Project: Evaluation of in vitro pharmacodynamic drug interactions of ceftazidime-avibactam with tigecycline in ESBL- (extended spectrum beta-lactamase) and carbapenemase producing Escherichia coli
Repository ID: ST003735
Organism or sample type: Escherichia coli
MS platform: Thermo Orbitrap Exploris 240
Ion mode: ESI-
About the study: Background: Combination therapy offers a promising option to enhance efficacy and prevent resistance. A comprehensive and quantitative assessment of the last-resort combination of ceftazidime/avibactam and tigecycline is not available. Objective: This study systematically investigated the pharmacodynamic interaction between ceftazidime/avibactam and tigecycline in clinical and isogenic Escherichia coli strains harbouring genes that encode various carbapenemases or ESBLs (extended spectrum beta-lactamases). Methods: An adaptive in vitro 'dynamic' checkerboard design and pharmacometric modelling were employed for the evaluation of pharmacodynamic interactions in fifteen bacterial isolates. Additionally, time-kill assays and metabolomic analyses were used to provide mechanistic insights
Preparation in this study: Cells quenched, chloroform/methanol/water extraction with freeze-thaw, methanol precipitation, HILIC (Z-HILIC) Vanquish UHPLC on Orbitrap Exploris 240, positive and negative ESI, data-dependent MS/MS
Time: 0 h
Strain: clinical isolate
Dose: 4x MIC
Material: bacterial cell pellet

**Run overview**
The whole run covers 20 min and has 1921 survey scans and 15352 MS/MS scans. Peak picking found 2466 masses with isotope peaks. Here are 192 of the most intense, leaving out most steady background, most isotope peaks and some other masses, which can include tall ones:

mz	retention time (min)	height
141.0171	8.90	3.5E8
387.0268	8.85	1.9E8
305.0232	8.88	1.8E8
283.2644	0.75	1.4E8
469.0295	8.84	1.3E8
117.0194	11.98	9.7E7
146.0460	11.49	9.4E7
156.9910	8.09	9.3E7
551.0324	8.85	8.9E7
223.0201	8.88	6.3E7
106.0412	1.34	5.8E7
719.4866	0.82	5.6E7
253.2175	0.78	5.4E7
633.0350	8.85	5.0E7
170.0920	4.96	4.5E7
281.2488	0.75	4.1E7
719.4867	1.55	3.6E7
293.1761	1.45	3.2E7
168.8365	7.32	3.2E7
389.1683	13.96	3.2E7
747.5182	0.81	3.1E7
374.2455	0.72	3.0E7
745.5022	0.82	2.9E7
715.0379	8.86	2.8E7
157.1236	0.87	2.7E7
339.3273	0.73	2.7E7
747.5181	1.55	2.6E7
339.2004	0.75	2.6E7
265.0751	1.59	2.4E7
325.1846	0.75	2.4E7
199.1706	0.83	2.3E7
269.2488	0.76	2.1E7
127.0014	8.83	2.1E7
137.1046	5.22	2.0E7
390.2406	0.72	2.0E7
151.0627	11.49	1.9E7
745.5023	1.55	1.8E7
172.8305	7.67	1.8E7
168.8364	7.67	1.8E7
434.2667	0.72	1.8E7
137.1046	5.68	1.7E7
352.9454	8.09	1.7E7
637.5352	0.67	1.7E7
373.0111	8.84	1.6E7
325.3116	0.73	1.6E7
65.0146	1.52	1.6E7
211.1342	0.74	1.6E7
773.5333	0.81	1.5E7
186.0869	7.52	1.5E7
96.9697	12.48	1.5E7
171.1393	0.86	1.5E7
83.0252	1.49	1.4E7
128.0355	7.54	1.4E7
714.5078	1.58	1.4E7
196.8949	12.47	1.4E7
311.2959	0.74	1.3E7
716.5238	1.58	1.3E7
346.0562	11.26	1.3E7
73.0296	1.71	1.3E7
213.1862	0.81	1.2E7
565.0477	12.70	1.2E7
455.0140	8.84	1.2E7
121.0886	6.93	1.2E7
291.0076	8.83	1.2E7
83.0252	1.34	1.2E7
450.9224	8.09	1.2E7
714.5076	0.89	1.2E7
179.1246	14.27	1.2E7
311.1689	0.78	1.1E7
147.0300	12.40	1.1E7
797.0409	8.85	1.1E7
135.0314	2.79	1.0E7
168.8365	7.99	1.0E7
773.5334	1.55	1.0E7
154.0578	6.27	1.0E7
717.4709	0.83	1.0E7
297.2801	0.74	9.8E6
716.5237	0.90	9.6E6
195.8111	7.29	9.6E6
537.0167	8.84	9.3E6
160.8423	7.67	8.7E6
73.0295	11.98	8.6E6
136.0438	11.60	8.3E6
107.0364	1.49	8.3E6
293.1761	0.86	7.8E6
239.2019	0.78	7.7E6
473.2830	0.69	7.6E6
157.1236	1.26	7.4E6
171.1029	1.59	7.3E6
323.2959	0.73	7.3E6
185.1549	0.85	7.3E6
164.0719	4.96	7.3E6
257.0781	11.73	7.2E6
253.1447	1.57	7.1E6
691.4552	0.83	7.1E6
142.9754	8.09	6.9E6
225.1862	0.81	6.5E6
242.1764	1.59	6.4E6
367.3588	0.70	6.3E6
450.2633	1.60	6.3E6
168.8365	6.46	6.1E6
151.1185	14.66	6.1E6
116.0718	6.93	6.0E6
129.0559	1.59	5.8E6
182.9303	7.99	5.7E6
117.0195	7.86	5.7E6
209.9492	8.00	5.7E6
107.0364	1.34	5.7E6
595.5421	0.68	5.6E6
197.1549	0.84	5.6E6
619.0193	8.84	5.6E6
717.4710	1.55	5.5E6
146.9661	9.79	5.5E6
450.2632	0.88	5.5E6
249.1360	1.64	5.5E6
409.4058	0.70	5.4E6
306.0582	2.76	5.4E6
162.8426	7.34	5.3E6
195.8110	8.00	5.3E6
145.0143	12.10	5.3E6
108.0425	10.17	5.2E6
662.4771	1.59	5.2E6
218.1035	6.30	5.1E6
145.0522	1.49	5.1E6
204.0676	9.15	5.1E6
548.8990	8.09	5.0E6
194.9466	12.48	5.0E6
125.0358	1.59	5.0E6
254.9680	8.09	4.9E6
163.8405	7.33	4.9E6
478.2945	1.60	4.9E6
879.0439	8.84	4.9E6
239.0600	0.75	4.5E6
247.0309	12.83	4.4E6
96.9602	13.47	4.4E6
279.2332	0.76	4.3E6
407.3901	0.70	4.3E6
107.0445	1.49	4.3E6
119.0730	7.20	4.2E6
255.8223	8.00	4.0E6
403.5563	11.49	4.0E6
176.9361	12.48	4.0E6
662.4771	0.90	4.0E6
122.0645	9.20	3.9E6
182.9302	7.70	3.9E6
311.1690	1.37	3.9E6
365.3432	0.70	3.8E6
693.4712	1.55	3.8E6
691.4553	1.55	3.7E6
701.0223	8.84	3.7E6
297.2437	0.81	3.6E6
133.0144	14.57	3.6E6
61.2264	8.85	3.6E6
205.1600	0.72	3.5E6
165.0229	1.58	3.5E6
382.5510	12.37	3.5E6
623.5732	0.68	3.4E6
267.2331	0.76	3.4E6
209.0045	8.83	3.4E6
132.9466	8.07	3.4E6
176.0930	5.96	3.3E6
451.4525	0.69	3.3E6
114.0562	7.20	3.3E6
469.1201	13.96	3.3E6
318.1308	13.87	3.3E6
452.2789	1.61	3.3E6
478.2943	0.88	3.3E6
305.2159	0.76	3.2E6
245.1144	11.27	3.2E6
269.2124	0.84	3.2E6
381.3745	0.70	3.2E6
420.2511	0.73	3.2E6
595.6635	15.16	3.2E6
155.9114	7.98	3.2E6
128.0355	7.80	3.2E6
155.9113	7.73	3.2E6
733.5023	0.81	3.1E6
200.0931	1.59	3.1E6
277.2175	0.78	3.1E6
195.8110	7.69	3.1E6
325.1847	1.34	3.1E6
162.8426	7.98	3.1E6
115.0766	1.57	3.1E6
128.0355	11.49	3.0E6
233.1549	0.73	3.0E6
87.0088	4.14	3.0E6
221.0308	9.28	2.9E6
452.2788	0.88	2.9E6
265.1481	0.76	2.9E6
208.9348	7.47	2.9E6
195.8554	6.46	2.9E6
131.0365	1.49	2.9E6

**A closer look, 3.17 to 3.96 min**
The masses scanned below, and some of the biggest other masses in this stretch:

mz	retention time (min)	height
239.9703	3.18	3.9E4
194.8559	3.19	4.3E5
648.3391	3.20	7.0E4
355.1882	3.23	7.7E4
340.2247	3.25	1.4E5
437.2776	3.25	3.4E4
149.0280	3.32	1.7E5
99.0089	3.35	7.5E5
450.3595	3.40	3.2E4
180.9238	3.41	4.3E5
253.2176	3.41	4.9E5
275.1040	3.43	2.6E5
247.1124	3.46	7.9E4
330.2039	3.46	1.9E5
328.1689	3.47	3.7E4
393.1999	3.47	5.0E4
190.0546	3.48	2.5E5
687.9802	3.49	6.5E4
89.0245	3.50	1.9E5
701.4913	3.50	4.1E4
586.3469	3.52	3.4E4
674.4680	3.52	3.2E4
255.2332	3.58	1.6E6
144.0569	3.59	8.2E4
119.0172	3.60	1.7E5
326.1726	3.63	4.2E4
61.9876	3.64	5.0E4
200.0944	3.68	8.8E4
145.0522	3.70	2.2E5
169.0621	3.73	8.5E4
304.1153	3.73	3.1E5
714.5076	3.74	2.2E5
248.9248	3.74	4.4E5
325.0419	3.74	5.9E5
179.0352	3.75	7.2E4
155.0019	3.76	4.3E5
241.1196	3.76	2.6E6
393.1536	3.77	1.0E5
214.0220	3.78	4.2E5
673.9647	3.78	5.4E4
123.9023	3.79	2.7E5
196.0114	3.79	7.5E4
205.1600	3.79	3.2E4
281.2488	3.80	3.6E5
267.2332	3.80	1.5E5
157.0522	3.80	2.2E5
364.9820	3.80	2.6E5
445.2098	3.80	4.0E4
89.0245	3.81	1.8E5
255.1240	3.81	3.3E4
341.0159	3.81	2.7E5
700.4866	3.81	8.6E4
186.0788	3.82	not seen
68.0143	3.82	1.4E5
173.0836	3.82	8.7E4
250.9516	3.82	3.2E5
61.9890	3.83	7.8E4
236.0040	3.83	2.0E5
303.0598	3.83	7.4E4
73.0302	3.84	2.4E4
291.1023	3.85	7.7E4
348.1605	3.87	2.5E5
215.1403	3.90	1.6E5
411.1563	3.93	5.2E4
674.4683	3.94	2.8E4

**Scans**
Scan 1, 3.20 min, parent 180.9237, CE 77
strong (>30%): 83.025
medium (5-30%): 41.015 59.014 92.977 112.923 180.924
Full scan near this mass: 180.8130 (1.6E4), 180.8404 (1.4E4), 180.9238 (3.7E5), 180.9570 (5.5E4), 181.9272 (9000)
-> No annotation.

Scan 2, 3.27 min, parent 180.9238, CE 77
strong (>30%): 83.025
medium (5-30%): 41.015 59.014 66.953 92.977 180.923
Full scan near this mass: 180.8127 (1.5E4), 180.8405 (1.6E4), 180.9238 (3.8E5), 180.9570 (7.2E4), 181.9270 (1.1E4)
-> No annotation.

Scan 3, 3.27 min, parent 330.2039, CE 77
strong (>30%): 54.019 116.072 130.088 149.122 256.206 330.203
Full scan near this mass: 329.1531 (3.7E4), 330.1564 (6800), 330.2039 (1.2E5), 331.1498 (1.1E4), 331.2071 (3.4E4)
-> The ion is C15H28N3O5-. This scan alone may not settle the call. Estimated probability 0.94.
Chance of each structure for C15H29N3O5 [M-H]-:
  Ser-Leu-Leu, CC(C)CC(NC(=O)C(CC(C)C)NC(=O)C(N)CO)C(=O)O, p=27%
  Ser-Ile-Leu, CCC(C)C(NC(=O)C(N)CO)C(=O)NC(CC(C)C)C(=O)O, p=8%
  Ser-Ile-Ile, CCC(C)C(NC(=O)C(NC(=O)C(N)CO)C(C)CC)C(=O)O, p=7%
  Ser-Leu-Ile, CCC(C)C(NC(=O)C(CC(C)C)NC(=O)C(N)CO)C(=O)O, p=6%
  Ile-Ser-Ile, CCC(C)C(N)C(=O)NC(CO)C(=O)NC(C(=O)O)C(C)CC, p=6%
  other, p=46%
Assigned peaks:
  116.072: C5H10NO2-
  130.088: C6H12NO2-
  149.122: C10H15N-•
  330.203: C15H28N3O5- (precursor)

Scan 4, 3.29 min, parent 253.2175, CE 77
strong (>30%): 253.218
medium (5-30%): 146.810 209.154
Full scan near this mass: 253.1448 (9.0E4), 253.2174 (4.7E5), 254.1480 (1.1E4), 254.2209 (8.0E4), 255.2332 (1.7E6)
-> Ion C16H29O2-, likely [M-H]- of C16H30O2; structure open. This scan alone may not settle the call. Estimated probability 0.78.
Assigned peaks:
  209.154: C13H21O2-
  253.218: C16H29O2- (precursor)

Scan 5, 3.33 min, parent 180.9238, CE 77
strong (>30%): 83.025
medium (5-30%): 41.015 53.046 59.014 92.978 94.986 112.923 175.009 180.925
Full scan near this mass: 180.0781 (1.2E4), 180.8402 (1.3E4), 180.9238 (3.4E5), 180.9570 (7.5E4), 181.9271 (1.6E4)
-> Unknown.

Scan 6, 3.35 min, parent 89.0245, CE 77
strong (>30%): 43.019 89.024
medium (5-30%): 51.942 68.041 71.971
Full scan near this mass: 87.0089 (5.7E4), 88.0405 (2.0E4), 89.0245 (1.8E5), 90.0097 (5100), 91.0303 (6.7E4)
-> The ion is C3H5O3-.

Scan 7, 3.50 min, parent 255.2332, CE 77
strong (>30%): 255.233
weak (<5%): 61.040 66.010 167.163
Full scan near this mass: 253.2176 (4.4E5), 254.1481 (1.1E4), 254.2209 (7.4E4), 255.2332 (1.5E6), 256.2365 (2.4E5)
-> The ion is C16H31O2-.

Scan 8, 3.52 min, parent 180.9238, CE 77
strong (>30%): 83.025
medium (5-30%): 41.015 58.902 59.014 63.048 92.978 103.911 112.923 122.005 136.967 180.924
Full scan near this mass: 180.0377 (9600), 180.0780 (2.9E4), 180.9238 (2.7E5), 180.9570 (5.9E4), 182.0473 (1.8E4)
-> Unknown.

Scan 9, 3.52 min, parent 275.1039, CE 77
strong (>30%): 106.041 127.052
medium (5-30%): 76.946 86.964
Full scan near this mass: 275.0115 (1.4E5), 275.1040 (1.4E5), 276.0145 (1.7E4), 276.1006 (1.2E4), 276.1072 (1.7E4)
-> Best ion formula, uncertain: C14H15N2O4-. The spectrum may be mixed.

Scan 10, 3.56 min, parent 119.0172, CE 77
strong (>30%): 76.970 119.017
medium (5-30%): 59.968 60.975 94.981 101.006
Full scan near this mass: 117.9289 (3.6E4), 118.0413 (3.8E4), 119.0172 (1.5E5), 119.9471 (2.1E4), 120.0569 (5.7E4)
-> Best ion formula, uncertain: C4H7O2S-. Estimated probability 0.51. Likely class: Sulfonyls.
Assigned peaks:
  60.975: CHOS-
  76.970: CHO2S-
  101.006: C4H5OS-
  119.017: C4H7O2S- (precursor)

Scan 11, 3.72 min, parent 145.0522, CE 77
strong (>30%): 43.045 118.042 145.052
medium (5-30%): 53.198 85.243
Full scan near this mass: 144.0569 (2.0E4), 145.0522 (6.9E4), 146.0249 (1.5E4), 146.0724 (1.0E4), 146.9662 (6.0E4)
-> The ion is C7H5N4-. This scan alone may not settle the call. Estimated probability 0.98.
Assigned peaks:
  118.042: C6H4N3-
  145.052: C7H5N4- (precursor)

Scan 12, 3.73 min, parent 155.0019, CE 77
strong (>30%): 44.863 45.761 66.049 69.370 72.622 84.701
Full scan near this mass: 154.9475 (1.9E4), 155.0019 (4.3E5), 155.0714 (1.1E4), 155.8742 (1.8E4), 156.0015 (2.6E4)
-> Best ion formula, uncertain: C3H7O5S-. This scan alone may not settle the call. Much of the strong signal is not assigned to this ion.

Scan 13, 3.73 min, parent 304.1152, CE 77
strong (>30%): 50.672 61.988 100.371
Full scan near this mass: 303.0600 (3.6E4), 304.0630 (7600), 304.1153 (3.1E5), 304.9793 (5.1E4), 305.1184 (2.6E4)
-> Best ion formula, uncertain: C11H18N3O7-. This scan alone may not settle the call. Much of the strong signal is not assigned to this ion.

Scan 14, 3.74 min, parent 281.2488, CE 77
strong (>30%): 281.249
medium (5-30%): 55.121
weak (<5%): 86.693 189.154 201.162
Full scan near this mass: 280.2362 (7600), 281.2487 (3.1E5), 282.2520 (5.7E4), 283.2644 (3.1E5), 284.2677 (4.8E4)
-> The ion is C18H33O2-. This scan alone may not settle the call.

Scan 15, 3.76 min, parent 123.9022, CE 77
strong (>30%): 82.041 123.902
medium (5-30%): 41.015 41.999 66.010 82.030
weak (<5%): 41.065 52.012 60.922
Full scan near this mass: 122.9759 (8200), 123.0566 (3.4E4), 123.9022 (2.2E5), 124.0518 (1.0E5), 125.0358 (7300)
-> Not annotated.

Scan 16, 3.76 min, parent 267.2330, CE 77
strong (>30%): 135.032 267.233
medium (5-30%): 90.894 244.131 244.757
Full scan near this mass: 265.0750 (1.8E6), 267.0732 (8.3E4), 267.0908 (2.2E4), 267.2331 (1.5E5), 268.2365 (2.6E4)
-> Best ion formula, uncertain: C17H31O2-.

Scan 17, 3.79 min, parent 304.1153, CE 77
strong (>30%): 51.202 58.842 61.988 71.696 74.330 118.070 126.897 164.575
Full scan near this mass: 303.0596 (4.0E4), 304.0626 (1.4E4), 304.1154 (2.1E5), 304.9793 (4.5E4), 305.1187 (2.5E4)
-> Best ion formula, uncertain: C11H18N3O7-. Much of the strong signal is not assigned to this ion.

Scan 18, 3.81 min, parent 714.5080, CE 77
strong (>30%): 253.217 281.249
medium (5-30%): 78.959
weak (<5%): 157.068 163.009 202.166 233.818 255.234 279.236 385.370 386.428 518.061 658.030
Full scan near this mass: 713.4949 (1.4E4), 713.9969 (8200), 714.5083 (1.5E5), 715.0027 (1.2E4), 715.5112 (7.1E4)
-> Ion C39H73NO8P-, likely [M-H]- of C39H74NO8P; structure open. Estimated probability 0.97. Likely class: Glycerophospholipids.
Assigned peaks:
  78.959: O3P-
  253.217: C16H29O2-
  255.234: C16H31O2-
  281.249: C18H33O2-
  385.370: C24H49O3-

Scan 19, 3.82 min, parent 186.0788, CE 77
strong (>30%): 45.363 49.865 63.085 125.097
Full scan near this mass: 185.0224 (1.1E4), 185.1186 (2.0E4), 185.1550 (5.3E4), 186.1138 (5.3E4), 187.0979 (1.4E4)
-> The ion is C9H8N5-. This scan alone may not settle the call. Much of the strong signal is not assigned to this ion.

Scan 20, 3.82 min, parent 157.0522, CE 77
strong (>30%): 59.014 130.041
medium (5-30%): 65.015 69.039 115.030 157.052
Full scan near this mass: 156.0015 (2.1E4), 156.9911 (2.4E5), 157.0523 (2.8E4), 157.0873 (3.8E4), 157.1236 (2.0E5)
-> Ion C8H5N4-, likely [M-H]- of C8H6N4; structure open. The spectrum may be mixed.

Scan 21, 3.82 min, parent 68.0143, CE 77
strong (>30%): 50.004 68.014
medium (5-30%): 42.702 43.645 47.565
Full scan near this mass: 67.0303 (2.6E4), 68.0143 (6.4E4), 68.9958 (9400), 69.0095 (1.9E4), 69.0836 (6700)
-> Ion C3H2NO-, likely [M-H]- of C3H3NO; structure open. This scan alone may not settle the call. Estimated probability 0.85.
Assigned peaks:
  50.004: C3N-
  68.014: C3H2NO- (precursor)

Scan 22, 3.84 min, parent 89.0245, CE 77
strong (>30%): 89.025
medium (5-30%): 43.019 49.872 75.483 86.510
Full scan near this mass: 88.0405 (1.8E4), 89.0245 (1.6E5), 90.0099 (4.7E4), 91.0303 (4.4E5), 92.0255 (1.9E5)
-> The ion is C3H5O3-. This scan alone may not settle the call.

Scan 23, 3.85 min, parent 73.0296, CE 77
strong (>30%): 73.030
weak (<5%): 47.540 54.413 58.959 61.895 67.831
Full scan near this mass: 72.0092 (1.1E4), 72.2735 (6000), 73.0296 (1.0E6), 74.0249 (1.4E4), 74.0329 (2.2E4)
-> Best ion formula, uncertain: C3H5O2-. This scan alone may not settle the call.

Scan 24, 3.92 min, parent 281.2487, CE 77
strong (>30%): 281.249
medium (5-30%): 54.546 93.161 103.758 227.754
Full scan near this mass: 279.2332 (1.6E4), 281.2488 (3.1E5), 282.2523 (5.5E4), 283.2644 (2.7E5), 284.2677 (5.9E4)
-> Best ion formula, uncertain: C18H33O2-. This scan alone may not settle the call.

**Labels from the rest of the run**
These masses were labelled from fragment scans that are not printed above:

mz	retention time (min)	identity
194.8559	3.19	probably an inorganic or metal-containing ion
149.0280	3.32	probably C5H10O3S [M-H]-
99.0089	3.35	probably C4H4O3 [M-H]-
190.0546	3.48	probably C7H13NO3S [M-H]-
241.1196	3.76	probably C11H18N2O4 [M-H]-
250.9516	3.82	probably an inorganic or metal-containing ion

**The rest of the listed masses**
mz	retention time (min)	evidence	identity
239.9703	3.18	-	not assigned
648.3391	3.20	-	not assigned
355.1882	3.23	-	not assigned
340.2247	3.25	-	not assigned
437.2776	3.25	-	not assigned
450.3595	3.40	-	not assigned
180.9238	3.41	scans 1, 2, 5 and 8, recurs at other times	not assigned (perhaps background, or a peak's tail)
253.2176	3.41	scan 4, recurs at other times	probably C16H30O2 [M-H]- (perhaps background, or a peak's tail)
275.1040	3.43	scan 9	tentatively C14H15N2O4- (the spectrum may be mixed)
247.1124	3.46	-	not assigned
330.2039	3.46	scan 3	probably C15H28N3O5-
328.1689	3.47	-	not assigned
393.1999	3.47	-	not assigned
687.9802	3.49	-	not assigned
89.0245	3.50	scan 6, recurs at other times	probably C3H5O3- (perhaps background, or a peak's tail)
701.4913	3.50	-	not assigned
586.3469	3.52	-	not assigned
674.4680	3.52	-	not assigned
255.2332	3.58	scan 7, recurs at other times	probably C16H31O2- (perhaps background, or a peak's tail)
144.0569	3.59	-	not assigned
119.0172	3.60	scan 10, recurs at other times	tentatively C4H7O2S- (perhaps background, or a peak's tail)
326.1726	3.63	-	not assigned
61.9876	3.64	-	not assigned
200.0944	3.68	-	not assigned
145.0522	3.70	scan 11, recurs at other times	probably C7H5N4- (perhaps background, or a peak's tail)
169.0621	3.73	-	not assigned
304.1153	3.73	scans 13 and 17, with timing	probably [M+NO3]- of the molecule that gives 241.1196 (C11H18N2O4)
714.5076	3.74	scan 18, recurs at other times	probably C39H74NO8P [M-H]- (perhaps background, or a peak's tail)
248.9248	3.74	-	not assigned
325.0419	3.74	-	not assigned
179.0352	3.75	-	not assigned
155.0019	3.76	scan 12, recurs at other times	tentatively C3H7O5S- (the spectrum may be mixed) (perhaps background, or a peak's tail)
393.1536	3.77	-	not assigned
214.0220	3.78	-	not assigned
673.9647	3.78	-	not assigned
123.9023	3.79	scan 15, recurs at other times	not assigned (perhaps background, or a peak's tail)
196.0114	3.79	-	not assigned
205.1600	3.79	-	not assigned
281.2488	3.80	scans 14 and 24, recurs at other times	probably C18H33O2- (perhaps background, or a peak's tail)
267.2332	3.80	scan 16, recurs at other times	tentatively C17H31O2- (perhaps background, or a peak's tail)
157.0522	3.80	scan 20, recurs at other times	probably C8H6N4 [M-H]- (the spectrum may be mixed) (perhaps background, or a peak's tail)
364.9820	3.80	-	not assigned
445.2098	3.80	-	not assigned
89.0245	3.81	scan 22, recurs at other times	probably C3H5O3- (perhaps background, or a peak's tail)
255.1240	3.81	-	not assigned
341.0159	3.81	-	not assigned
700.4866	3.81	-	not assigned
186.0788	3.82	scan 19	probably C9H8N5- (the spectrum may be mixed) (not in the survey scan, so doubtful)
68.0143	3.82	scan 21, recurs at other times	probably C3H3NO [M-H]- (perhaps background, or a peak's tail)
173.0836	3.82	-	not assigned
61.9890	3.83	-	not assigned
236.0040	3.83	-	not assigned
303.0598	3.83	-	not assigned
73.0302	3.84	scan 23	tentatively C3H5O2-
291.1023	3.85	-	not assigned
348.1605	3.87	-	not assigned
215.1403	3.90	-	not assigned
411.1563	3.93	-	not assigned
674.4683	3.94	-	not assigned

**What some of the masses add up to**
- At 3.76 min, 2 masses probably come from one molecule, C11H18N2O4: 241.1196 [M-H]- and 304.1153 [M+NO3]-.